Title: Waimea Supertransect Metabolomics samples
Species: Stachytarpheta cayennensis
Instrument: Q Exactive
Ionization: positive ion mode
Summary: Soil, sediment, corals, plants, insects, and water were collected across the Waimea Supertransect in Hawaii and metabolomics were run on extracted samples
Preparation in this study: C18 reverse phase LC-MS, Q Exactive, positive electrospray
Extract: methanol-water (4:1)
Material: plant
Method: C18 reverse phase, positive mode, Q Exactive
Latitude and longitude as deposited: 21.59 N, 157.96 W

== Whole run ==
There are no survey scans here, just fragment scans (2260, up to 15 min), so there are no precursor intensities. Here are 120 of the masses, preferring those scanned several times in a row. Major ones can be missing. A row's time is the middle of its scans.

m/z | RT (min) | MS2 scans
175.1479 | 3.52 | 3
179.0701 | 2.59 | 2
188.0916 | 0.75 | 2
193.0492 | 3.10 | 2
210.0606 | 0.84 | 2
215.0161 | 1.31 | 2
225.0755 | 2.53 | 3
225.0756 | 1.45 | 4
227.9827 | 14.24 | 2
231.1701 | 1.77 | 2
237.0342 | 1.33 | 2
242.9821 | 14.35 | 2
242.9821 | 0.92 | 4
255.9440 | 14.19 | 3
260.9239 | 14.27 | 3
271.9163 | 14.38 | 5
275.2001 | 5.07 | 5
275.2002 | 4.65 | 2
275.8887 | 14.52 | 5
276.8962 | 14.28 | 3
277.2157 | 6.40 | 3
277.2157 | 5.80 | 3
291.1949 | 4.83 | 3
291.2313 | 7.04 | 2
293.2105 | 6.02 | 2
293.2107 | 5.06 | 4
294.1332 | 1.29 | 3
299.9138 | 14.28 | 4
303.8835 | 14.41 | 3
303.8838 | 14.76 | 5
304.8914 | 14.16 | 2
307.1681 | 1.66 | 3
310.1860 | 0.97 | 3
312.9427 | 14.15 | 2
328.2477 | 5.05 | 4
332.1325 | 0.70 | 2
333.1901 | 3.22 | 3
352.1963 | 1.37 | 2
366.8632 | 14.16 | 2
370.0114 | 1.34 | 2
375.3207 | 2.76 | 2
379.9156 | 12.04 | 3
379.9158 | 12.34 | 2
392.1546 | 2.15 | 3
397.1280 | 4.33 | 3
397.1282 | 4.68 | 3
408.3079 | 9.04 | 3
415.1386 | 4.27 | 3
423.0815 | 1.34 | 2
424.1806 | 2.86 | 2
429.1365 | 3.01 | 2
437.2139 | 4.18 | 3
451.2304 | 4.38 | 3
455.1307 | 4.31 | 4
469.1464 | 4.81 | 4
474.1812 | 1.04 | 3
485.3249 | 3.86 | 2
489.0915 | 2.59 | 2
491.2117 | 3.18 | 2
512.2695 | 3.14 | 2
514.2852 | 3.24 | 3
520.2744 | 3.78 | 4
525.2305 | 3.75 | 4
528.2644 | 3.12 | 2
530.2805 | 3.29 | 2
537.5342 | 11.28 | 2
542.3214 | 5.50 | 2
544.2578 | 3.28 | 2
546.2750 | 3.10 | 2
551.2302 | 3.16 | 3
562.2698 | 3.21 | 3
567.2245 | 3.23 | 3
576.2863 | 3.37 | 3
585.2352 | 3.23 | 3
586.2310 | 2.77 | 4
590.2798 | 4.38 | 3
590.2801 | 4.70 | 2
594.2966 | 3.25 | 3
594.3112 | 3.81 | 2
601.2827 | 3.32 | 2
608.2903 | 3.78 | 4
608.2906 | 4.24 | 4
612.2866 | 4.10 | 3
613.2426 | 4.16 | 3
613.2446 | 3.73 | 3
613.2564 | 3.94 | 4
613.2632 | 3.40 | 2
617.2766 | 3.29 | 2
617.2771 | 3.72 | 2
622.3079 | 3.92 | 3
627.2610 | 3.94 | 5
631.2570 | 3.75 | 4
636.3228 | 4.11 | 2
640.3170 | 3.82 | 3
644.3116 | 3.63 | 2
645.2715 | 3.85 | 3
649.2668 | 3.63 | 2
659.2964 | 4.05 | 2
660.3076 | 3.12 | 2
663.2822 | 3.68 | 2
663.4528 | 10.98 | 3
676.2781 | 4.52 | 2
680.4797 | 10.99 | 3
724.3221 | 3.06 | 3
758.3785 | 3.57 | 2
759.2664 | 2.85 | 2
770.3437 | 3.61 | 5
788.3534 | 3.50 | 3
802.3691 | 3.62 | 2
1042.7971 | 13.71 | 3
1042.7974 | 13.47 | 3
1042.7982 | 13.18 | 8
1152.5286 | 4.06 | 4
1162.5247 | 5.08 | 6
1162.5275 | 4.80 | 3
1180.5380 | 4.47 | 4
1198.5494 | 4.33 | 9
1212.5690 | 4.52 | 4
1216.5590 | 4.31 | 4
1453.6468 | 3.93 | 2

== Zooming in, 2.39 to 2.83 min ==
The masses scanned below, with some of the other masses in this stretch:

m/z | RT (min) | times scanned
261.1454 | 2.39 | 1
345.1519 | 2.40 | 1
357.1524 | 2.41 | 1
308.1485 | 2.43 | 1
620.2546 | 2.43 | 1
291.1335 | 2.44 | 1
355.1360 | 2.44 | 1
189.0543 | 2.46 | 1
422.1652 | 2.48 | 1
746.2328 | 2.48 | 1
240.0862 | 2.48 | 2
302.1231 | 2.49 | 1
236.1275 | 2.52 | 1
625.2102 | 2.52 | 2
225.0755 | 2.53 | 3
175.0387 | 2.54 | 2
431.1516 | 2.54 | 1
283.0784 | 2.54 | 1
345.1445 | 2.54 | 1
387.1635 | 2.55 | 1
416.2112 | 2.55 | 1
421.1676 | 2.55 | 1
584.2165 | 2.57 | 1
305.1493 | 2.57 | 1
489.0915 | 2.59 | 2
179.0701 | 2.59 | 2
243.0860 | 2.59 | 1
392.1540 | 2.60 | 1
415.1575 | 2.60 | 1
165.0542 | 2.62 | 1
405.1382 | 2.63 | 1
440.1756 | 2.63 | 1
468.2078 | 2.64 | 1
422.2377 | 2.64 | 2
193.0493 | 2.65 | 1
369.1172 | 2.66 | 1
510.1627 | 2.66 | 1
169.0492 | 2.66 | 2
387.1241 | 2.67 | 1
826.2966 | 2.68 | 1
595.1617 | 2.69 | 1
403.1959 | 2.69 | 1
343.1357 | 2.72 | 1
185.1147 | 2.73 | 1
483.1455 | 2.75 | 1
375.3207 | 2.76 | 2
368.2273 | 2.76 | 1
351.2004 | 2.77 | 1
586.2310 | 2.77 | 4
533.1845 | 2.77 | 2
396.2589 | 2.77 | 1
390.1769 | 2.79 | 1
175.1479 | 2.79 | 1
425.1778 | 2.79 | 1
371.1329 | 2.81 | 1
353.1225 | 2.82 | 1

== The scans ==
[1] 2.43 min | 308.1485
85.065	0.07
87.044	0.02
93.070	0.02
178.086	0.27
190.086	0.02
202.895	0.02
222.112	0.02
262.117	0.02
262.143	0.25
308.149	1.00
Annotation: Ion formula probably C16H22NO5+.
Fragment ions: m/z 85.065 C5H9O+; m/z 87.044 C4H7O2+; m/z 93.070 C7H9+; m/z 178.086 C10H12NO2+; m/z 190.086 C11H12NO2+; m/z 222.112 C12H16NO3+ (C4H6O2 lost); m/z 262.143 C15H20NO3+ (CH2O2 lost); m/z 308.149 C16H22NO5+ (precursor)

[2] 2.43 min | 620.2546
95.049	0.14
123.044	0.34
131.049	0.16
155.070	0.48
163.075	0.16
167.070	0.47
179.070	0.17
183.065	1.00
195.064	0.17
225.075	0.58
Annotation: Ion C27H42NO15+, likely [M+NH4]+ of C27H38O15; structure open.
Fragment ions: m/z 95.049 C6H7O+; m/z 123.044 C7H7O2+; m/z 131.049 C9H7O+; m/z 155.070 C8H11O3+; m/z 163.075 C10H11O2+; m/z 167.070 C9H11O3+; m/z 179.070 C10H11O3+; m/z 183.065 C9H11O4+; m/z 195.064 C10H11O4+; m/z 225.075 C11H13O5+
Ranked candidates for C27H38O15 [M+NH4]+: COc1cc(C(O)C(CO)Oc2c(OC)cc(C(O)C(O)CO)cc2OC)ccc1OC1OC(CO)C(O)C(O)C1O (in silico) 9%; COc1cc(C(OC2OC(CO)C(O)C(O)C2O)C(CO)Oc2c(OC)cc(C(O)C(O)CO)cc2OC)ccc1O (in silico) 5%; other 86%

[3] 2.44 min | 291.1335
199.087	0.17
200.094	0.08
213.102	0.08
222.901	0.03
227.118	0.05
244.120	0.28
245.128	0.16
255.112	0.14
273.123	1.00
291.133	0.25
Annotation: Ion C15H19N2O4+, likely [M+H]+ of C15H18N2O4; structure open.
Fragment ions: m/z 199.087 C12H11N2O+ (C3H8O3 lost); m/z 213.102 C13H13N2O+ (C2H6O3 lost); m/z 227.118 C14H15N2O+ (CH2O2 + H2O lost); m/z 244.120 C14H16N2O2+•; m/z 245.128 C14H17N2O2+ (CH2O2 lost); m/z 273.123 C15H17N2O3+ (H2O lost); m/z 291.133 C15H19N2O4+ (precursor)

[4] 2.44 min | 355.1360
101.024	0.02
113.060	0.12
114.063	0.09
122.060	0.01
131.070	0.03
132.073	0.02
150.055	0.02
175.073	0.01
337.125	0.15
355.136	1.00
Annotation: Ion formula probably C15H24NaO8+.
Fragment ions: m/z 101.024 C4H5O3+; m/z 113.060 C6H9O2+; m/z 131.070 C6H11O3+; m/z 175.073 C9H12NaO2+; m/z 337.125 C15H22NaO7+ (H2O lost); m/z 355.136 C15H24NaO8+ (precursor)

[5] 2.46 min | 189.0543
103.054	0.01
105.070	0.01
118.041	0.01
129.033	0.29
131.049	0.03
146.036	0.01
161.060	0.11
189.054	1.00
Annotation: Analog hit: Sinapyl alcohol | COc1cc(C=CCO)cc(OC)c1O | [M+H-H2O]+ | delta -4.0313 | -H4. Ion formula C11H9O3+. The link is tentative.
Fragment ions: m/z 103.054 C8H7+ (C3H2O3 lost); m/z 105.070 C8H9+ (C3O3 lost); m/z 129.033 C9H5O+ (C2H4O2 lost); m/z 131.049 C9H7O+ (C2H2O2 lost); m/z 161.060 C10H9O2+ (CO lost); m/z 189.054 C11H9O3+ (precursor)

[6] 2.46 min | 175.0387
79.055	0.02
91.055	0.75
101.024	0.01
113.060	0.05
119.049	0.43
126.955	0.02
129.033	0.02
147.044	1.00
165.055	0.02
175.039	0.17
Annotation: Composition C10H7O3+; not identified further.
Fragment ions: m/z 91.055 C7H7+ (C3O3 lost); m/z 119.049 C8H7O+ (C2O2 lost); m/z 147.044 C9H7O2+ (CO lost); m/z 175.039 C10H7O3+ (precursor)

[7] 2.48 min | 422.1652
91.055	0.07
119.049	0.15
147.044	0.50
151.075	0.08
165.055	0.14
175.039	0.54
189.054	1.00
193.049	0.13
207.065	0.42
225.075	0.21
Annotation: [M+NH4]+ of C17H24O11; a weak lead is gardenoside, COC(=O)C1=COC(OC2OC(CO)C(O)C(O)C2O)C2C1C=CC2(O)CO or something close to it. Likely class: Prenol lipids.
Fragment ions: m/z 91.055 C7H7+; m/z 119.049 C8H7O+; m/z 147.044 C9H7O2+; m/z 151.075 C9H11O2+; m/z 165.055 C9H9O3+; m/z 175.039 C10H7O3+; m/z 189.054 C11H9O3+; m/z 193.049 C10H9O4+; m/z 207.065 C11H11O4+; m/z 225.075 C11H13O5+

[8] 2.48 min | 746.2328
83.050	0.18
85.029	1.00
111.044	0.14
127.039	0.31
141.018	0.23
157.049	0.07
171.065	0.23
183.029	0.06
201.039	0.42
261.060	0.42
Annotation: Ion C28H44NO22+, likely [M+NH4]+ of C28H40O22; structure open.
Fragment ions: m/z 83.050 C5H7O+; m/z 85.029 C4H5O2+; m/z 111.044 C6H7O2+; m/z 127.039 C6H7O3+; m/z 141.018 C6H5O4+; m/z 157.049 C7H9O4+; m/z 171.065 C8H11O4+; m/z 183.029 C8H7O5+; m/z 201.039 C8H9O6+; m/z 261.060 C10H13O8+

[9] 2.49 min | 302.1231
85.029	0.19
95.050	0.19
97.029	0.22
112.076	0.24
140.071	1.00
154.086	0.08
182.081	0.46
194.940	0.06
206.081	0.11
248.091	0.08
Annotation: Ion C13H20NO7+, likely [M+H]+ of C13H19NO7; structure open.
Fragment ions: m/z 85.029 C4H5O2+; m/z 95.050 C6H7O+; m/z 97.029 C5H5O2+; m/z 112.076 C6H10NO+; m/z 140.071 C7H10NO2+; m/z 154.086 C8H12NO2+; m/z 182.081 C9H12NO3+; m/z 206.081 C11H12NO3+; m/z 248.091 C13H14NO4+ (3 H2O lost)
Ranked candidates for C13H19NO7 [M+H]+: CCC1=C(C)C(=O)N(C2OC(CO)C(O)C(O)C2O)C1=O 39%; other 61%

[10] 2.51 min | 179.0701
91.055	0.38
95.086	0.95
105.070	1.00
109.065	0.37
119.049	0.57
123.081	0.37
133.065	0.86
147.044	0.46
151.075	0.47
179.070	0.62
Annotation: Composition C10H11O3+; not identified further.
Fragment ions: m/z 91.055 C7H7+ (C3H4O3 lost); m/z 95.086 C7H11+ (C3O3 lost); m/z 105.070 C8H9+ (C2H2O3 lost); m/z 109.065 C7H9O+ (C3H2O2 lost); m/z 119.049 C8H7O+ (C2H4O2 lost); m/z 123.081 C8H11O+ (C2O2 lost); m/z 133.065 C9H9O+ (CH2O2 lost); m/z 147.044 C9H7O2+ (CH4O lost); m/z 151.075 C9H11O2+ (CO lost); m/z 179.070 C10H11O3+ (precursor)

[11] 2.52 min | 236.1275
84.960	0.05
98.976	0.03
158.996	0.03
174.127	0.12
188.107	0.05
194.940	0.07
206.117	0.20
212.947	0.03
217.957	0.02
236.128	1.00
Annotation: Ion formula probably C13H18NO3+. The call may need more than this one scan.
Fragment ions: m/z 174.127 C12H16N+ (CH2O3 lost); m/z 188.107 C12H14NO+ (CH4O2 lost); m/z 206.117 C12H16NO2+ (CH2O lost); m/z 236.128 C13H18NO3+ (precursor)

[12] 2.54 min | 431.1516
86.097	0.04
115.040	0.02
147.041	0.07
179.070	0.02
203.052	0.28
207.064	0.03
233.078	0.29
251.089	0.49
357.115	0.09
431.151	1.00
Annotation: Ion C17H28NaO11+, likely [M+Na]+ of C17H28O11; structure open. Likely class: Prenol lipids.
Fragment ions: m/z 115.040 C5H7O3+; m/z 147.041 C7H8NaO2+; m/z 179.070 C10H11O3+; m/z 203.052 C6H12NaO6+; m/z 207.064 C9H12NaO4+; m/z 233.078 C11H14NaO4+; m/z 251.089 C11H16NaO5+; m/z 357.115 C14H22NaO9+ (C3H6O2 lost); m/z 431.151 C17H28NaO11+ (precursor)

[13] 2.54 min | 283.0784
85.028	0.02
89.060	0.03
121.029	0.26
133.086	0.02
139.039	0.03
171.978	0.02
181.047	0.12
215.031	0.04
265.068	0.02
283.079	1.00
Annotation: Ion C11H16NaO7+, likely [M+Na]+ of C11H16O7; structure open.
Fragment ions: m/z 85.028 C4H5O2+; m/z 89.060 C4H9O2+; m/z 121.029 C7H5O2+; m/z 133.086 C6H13O3+; m/z 139.039 C7H7O3+; m/z 181.047 C7H10NaO4+; m/z 265.068 C11H14NaO6+ (H2O lost); m/z 283.079 C11H16NaO7+ (precursor)

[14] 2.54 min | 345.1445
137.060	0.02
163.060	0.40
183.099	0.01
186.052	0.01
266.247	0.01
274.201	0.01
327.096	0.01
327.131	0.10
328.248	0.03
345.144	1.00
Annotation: Ion formula probably C18H21N2O5+. This ion alone may not settle the call.
Fragment ions: m/z 137.060 C8H9O2+; m/z 163.060 C6H11O5+; m/z 345.144 C18H21N2O5+ (precursor)

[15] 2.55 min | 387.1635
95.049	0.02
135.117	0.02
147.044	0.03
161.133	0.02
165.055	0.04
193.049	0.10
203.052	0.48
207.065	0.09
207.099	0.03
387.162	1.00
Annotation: Candidate ion formulas, none certain: C16H28NaO9+, score 0.11.

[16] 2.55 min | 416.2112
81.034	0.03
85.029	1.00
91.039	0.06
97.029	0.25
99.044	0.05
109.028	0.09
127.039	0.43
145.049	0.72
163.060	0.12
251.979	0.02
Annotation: [M+NH4]+ of C16H30O11; a weak lead is CCCCOC1OC(CO)C(OC2OC(CO)C(O)C(O)C2O)C(O)C1O or something close to it.
Fragment ions: m/z 85.029 C4H5O2+; m/z 91.039 C3H7O3+; m/z 97.029 C5H5O2+; m/z 99.044 C5H7O2+; m/z 109.028 C6H5O2+; m/z 127.039 C6H7O3+; m/z 145.049 C6H9O4+; m/z 163.060 C6H11O5+
Ranked candidates for C16H30O11 [M+NH4]+: CCCCOC1OC(CO)C(OC2OC(CO)C(O)C(O)C2O)C(O)C1O 34%; other 66%

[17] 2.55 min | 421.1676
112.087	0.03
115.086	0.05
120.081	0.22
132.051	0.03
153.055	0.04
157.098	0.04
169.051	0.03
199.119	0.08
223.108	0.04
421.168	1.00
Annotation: Appears at about the same time as scan 16, and the two masses fit one molecule, C16H30O11, as [M+NH4]+ there and [M+Na]+ here. From this scan alone: Small ions: 169.051 C9H5N4+, 157.098 C7H13N2O2+, 153.055 C8H9O3+, 120.081 C8H10N+, 115.086 C5H11N2O+, 112.087 C5H10N3+. Possible markers: 120.081 (phenylalanine immonium). Candidate ion formulas, none certain: C14H25N6O9+, score 0.16.

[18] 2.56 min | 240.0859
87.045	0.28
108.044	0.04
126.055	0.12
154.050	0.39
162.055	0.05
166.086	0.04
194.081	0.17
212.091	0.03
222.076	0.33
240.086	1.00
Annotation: Ion C11H14NO5+, likely [M+H]+ of C11H13NO5; structure open.
Fragment ions: m/z 87.045 C4H7O2+; m/z 108.044 C6H6NO+; m/z 126.055 C6H8NO2+; m/z 154.050 C7H8NO3+ (C4H6O2 lost); m/z 162.055 C9H8NO2+ (C2H6O3 lost); m/z 166.086 C9H12NO2+ (C2H2O3 lost); m/z 194.081 C10H12NO3+ (CH2O2 lost); m/z 212.091 C10H14NO4+ (CO lost); m/z 222.076 C11H12NO4+ (H2O lost); m/z 240.086 C11H14NO5+ (precursor)

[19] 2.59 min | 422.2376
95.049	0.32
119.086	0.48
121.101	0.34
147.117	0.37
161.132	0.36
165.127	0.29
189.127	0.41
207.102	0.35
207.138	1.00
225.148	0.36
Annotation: Ion C19H36NO9+, likely [M+NH4]+ of C19H32O9; structure open.
Fragment ions: m/z 95.049 C6H7O+; m/z 119.086 C9H11+; m/z 121.101 C9H13+; m/z 147.117 C11H15+; m/z 161.132 C12H17+; m/z 165.127 C11H17O+; m/z 189.127 C13H17O+; m/z 207.102 C12H15O3+; m/z 207.138 C13H19O2+; m/z 225.148 C13H21O3+

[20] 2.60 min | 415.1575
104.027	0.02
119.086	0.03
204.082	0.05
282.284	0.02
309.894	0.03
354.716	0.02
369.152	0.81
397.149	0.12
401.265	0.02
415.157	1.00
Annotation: Ion C22H25FN2O3P+; neutral C22H24FN2O3P, RDBE 12; structure open.

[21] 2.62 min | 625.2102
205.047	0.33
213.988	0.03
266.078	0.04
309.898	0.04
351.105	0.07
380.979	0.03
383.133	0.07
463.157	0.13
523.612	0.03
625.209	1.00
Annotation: Ion C27H38NaO15+, likely [M+Na]+ of C27H38O15; structure open.
Fragment ions: m/z 205.047 C9H10NaO4+; m/z 266.078 C13H14O6+•; m/z 351.105 C15H20NaO8+; m/z 463.157 C21H28NaO10+; m/z 625.209 C27H38NaO15+ (precursor)
Ranked candidates for C27H38O15 [M+Na]+: COc1cc(C(O)C(CO)Oc2c(OC)cc(C(O)C(O)CO)cc2OC)ccc1OC1OC(CO)C(O)C(O)C1O (in silico) 20%; other 80%

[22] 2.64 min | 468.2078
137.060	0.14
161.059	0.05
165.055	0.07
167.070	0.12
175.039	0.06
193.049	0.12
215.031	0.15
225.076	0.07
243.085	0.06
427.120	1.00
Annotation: Ion formula probably C19H34NO12+. A better scan would help confirm this. Some main peaks are unassigned, so the spectrum may be mixed.

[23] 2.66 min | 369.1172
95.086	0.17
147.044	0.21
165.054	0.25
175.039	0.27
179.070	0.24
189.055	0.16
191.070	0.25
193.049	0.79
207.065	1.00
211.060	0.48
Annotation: [M+H-2H2O]+ of C17H24O11; a weak lead is Feretoside, COC(=O)C1=COC(OC2OC(CO)C(O)C(O)C2O)C2C(CO)=CC(O)C12 or something close to it.
Fragment ions: m/z 95.086 C7H11+; m/z 147.044 C9H7O2+; m/z 165.054 C9H9O3+; m/z 175.039 C10H7O3+; m/z 179.070 C10H11O3+; m/z 189.055 C11H9O3+; m/z 191.070 C11H11O3+; m/z 193.049 C10H9O4+; m/z 207.065 C11H11O4+; m/z 211.060 C10H11O5+

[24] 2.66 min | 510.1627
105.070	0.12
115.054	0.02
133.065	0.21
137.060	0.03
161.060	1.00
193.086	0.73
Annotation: Candidate ion formulas, none certain: C20H32NO12S+, score 0.89. Under C20H32NO12S+: assigned product ions: 193.086 C11H13O3+, 161.060 C10H9O2+, 133.065 C9H9O+, 105.070 C8H9+.

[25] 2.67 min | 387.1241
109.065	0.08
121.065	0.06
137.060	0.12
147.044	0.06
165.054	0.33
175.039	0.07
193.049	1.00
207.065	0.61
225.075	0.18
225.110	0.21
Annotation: Small ions: 121.065 C8H9O+, 109.065 C7H9O+.

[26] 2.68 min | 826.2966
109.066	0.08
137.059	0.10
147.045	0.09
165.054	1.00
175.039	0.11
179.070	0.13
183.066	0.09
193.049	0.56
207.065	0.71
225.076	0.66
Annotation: Elutes with scan 23, and together they fit one molecule, C17H24O11, as [M+H-2H2O]+ there and [2M+NH4]+ here. So this ion is probably C34H52NO22+.
Fragment ions: m/z 109.066 C7H9O+; m/z 137.059 C8H9O2+; m/z 147.045 C9H7O2+; m/z 165.054 C9H9O3+; m/z 175.039 C10H7O3+; m/z 179.070 C10H11O3+; m/z 183.066 C9H11O4+; m/z 193.049 C10H9O4+; m/z 207.065 C11H11O4+; m/z 225.076 C11H13O5+

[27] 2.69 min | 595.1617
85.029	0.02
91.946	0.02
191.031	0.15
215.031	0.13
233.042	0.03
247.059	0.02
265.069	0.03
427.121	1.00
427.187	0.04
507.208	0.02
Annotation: Ion C25H32NaO15+, likely [M+Na]+ of C25H32O15; structure open.
Fragment ions: m/z 191.031 C8H8NaO4+; m/z 215.031 C10H8NaO4+; m/z 427.121 C17H24NaO11+

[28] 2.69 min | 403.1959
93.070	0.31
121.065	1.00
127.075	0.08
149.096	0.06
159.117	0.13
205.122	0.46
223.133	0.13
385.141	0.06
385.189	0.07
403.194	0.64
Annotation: Neutral losses: C6H12O6 to 223.133. Candidate ion formulas, none certain: C19H31O9+, score 0.88. The first would be C19H30O9 as [M+H]+. Under C19H31O9+: assigned product ions: 223.133 C13H19O3+, 205.122 C13H17O2+, 159.117 C12H15+, 149.096 C10H13O+, 127.075 C7H11O2+, 121.065 C8H9O+, 93.070 C7H9+. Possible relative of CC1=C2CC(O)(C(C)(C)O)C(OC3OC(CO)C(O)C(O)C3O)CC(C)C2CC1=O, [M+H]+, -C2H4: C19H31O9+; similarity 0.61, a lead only.

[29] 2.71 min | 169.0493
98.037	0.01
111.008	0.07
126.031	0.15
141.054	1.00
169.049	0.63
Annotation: [M+H]+ of C8H8O4; best candidate, uncertain: 2,6-Dimethoxyquinone, COC1=CC(=O)C=C(OC)C1=O.
Fragment ions: m/z 111.008 C5H3O3+ (C3H6O lost); m/z 126.031 C6H6O3+•; m/z 141.054 C7H9O3+ (CO lost); m/z 169.049 C8H9O4+ (precursor)
Ranked candidates for C8H8O4 [M+H]+: 2,6-Dimethoxyquinone, COC1=CC(=O)C=C(OC)C1=O 59%; 3-methoxy-6-methylcyclohex-5-ene-1,2,4-trione, COC1C(=O)C=C(C)C(=O)C1=O 6%; other 35%

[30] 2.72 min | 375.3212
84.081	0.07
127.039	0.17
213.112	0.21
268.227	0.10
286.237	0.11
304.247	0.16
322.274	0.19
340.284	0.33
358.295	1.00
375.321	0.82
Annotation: Composition C20H43N2O4+; not identified further.
Fragment ions: m/z 84.081 C5H10N+; m/z 127.039 C6H7O3+; m/z 286.237 C16H32NO3+ (C4H11NO lost); m/z 304.247 C16H34NO4+ (C4H9N lost); m/z 322.274 C20H36NO2+ (2 H2O + NH3 lost); m/z 340.284 C20H38NO3+ (H2O + NH3 lost); m/z 358.295 C20H40NO4+ (NH3 lost); m/z 375.321 C20H43N2O4+ (precursor)

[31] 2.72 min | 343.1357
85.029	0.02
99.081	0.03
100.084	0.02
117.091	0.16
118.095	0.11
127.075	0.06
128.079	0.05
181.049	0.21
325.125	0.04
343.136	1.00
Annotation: Ion formula probably C14H24NaO8+.
Fragment ions: m/z 85.029 C4H5O2+; m/z 99.081 C6H11O+; m/z 117.091 C6H13O2+; m/z 127.075 C7H11O2+; m/z 181.049 C9H9O4+; m/z 325.125 C14H22NaO7+ (H2O lost); m/z 343.136 C14H24NaO8+ (precursor)

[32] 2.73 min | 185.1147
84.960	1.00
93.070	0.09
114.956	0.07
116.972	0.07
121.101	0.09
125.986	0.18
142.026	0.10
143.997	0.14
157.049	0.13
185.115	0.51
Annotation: Reads as inorganic or metal-containing ion. A better scan would help confirm this.

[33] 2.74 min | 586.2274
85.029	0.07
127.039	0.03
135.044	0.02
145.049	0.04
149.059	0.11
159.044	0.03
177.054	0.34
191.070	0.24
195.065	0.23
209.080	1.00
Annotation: Candidate ion formulas, none certain: C30H36NO11+, score 0.81. Under C30H36NO11+: assigned product ions: 209.080 C11H13O4+, 195.065 C10H11O4+, 191.070 C11H11O3+, 177.054 C10H9O3+, 149.059 C9H9O2+, 85.029 C4H5O2+.

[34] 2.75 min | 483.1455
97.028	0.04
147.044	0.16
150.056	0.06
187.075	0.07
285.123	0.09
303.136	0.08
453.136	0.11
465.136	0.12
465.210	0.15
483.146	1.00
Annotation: Neutral losses: H2O to 465.136, CH2O to 453.136. Small ions: 97.028 C5H5O2+.

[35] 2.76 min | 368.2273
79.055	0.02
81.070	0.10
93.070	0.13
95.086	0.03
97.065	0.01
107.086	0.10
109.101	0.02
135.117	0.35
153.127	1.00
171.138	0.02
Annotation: Ion C16H34NO8+, likely [M+NH4]+ of C16H30O8; structure open.
Fragment ions: m/z 81.070 C6H9+; m/z 93.070 C7H9+; m/z 107.086 C8H11+; m/z 135.117 C10H15+; m/z 153.127 C10H17O+

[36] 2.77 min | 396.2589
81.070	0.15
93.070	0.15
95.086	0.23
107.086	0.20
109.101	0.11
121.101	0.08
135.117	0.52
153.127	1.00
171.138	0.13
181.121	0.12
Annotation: Candidate ion formulas, none certain: C18H38NO8+, score 0.77. The first would be C18H34O8 as [M+NH4]+. Under C18H38NO8+: assigned ions: 171.138 C10H19O2+, 153.127 C10H17O+, 135.117 C10H15+, 121.101 C9H13+, 109.101 C8H13+, 107.086 C8H11+, 95.086 C7H11+, 93.070 C7H9+, 81.070 C6H9+.

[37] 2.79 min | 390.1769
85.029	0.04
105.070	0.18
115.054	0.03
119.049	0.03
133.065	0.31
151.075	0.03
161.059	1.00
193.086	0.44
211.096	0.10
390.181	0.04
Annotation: Syringin, C17H24O9, [M+NH4]+, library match (level 2). SMILES COc1cc(C=CCO)cc(OC)c1OC1OC(CO)C(O)C(O)C1O Stereochemistry is not determined. Compound class: Organic oxygen compounds / Organooxygen compounds.
Fragment ions: m/z 85.029 C4H5O2+; m/z 105.070 C8H9+; m/z 115.054 C9H7+; m/z 119.049 C8H7O+; m/z 133.065 C9H9O+; m/z 151.075 C9H11O2+; m/z 161.059 C10H9O2+; m/z 193.086 C11H13O3+; m/z 211.096 C11H15O4+

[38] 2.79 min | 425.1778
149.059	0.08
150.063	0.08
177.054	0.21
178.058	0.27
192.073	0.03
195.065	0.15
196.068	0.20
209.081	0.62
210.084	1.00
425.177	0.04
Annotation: Unknown.

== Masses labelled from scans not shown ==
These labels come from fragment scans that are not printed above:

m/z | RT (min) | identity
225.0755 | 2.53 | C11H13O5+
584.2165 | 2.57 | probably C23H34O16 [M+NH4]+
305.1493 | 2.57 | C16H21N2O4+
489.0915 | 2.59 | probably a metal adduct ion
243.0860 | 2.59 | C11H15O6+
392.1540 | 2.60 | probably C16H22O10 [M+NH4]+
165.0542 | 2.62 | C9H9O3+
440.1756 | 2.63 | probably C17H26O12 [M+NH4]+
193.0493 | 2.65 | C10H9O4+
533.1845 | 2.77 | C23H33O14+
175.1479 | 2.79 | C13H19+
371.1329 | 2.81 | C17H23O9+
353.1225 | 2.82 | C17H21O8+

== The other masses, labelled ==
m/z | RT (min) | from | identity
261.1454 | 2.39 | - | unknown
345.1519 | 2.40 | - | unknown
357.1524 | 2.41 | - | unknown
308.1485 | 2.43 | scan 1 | tentatively C16H22NO5+
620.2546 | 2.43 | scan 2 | probably C27H38O15 [M+NH4]+
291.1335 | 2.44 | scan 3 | probably C15H18N2O4 [M+H]+
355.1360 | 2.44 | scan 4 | tentatively C15H24NaO8+
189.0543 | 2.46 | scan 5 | C11H9O3+
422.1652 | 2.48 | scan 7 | tentatively gardenoside or an isomer, C17H24O11 [M+NH4]+
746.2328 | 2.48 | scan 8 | probably C28H40O22 [M+NH4]+
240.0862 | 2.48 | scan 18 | probably C11H13NO5 [M+H]+
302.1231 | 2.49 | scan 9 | probably C13H19NO7 [M+H]+
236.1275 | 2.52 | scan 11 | tentatively C13H18NO3+
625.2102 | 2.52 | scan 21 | probably C27H38O15 [M+Na]+
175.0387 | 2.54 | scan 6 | C10H7O3+
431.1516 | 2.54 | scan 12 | probably C17H28O11 [M+Na]+
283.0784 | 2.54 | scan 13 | probably C11H16O7 [M+Na]+
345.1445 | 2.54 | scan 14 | tentatively C18H21N2O5+
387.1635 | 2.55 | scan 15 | unknown
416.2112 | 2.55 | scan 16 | tentatively CCCCOC1OC(CO)C(OC2OC(CO)C(O)C(O)C2O)C(O)C1O or an isomer, C16H30O11 [M+NH4]+
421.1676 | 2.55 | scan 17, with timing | probably [M+Na]+ of the molecule that gives 416.2112 (tentatively CCCCOC1OC(CO)C(OC2OC(CO)C(O)C(O)C2O)C(O)C1O or an isomer)
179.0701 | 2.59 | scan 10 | C10H11O3+
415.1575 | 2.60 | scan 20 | C22H25FN2O3P+
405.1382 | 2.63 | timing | probably [M+H-H2O]+ of the molecule that gives 440.1756 (C17H26O12)
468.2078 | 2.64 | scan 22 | tentatively C19H34NO12+ (the spectrum may be mixed)
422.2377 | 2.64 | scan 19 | probably C19H32O9 [M+NH4]+
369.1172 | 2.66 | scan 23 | tentatively Feretoside or an isomer, C17H24O11 [M+H-2H2O]+
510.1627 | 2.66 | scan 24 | unknown
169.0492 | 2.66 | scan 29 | tentatively 2,6-Dimethoxyquinone, C8H8O4 [M+H]+
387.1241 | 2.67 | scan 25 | unknown
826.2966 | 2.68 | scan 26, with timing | probably [2M+NH4]+ of the molecule that gives 369.1172 (tentatively Feretoside or an isomer)
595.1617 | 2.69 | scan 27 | probably C25H32O15 [M+Na]+
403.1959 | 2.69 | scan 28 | unknown
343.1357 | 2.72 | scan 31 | tentatively C14H24NaO8+
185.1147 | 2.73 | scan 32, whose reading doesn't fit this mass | unknown
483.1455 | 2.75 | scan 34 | unknown
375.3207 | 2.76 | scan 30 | C20H43N2O4+
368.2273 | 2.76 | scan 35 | probably C16H30O8 [M+NH4]+
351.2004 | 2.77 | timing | probably [M+H]+ of the molecule that gives 368.2273 (C16H30O8)
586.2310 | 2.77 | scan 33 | unknown
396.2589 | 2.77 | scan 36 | unknown
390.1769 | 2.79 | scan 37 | putatively Syringin or an isomer, C17H24O9 [M+NH4]+
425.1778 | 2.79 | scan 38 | unknown

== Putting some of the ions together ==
- At 2.55 min, 2 masses probably come from one molecule, tentatively CCCCOC1OC(CO)C(OC2OC(CO)C(O)C(O)C2O)C(O)C1O or an isomer (C16H30O11): 416.2112 [M+NH4]+ and 421.1676 [M+Na]+.
- At 2.63 min, 2 masses probably come from one molecule, C17H26O12: 440.1756 [M+NH4]+ and 405.1382 [M+H-H2O]+.
- At 2.66 min, 2 masses probably come from one molecule, tentatively Feretoside or an isomer (C17H24O11): 369.1172 [M+H-2H2O]+ and 826.2966 [2M+NH4]+.
- At 2.76 min, 2 masses probably come from one molecule, C16H30O8: 368.2273 [M+NH4]+ and 351.2004 [M+H]+.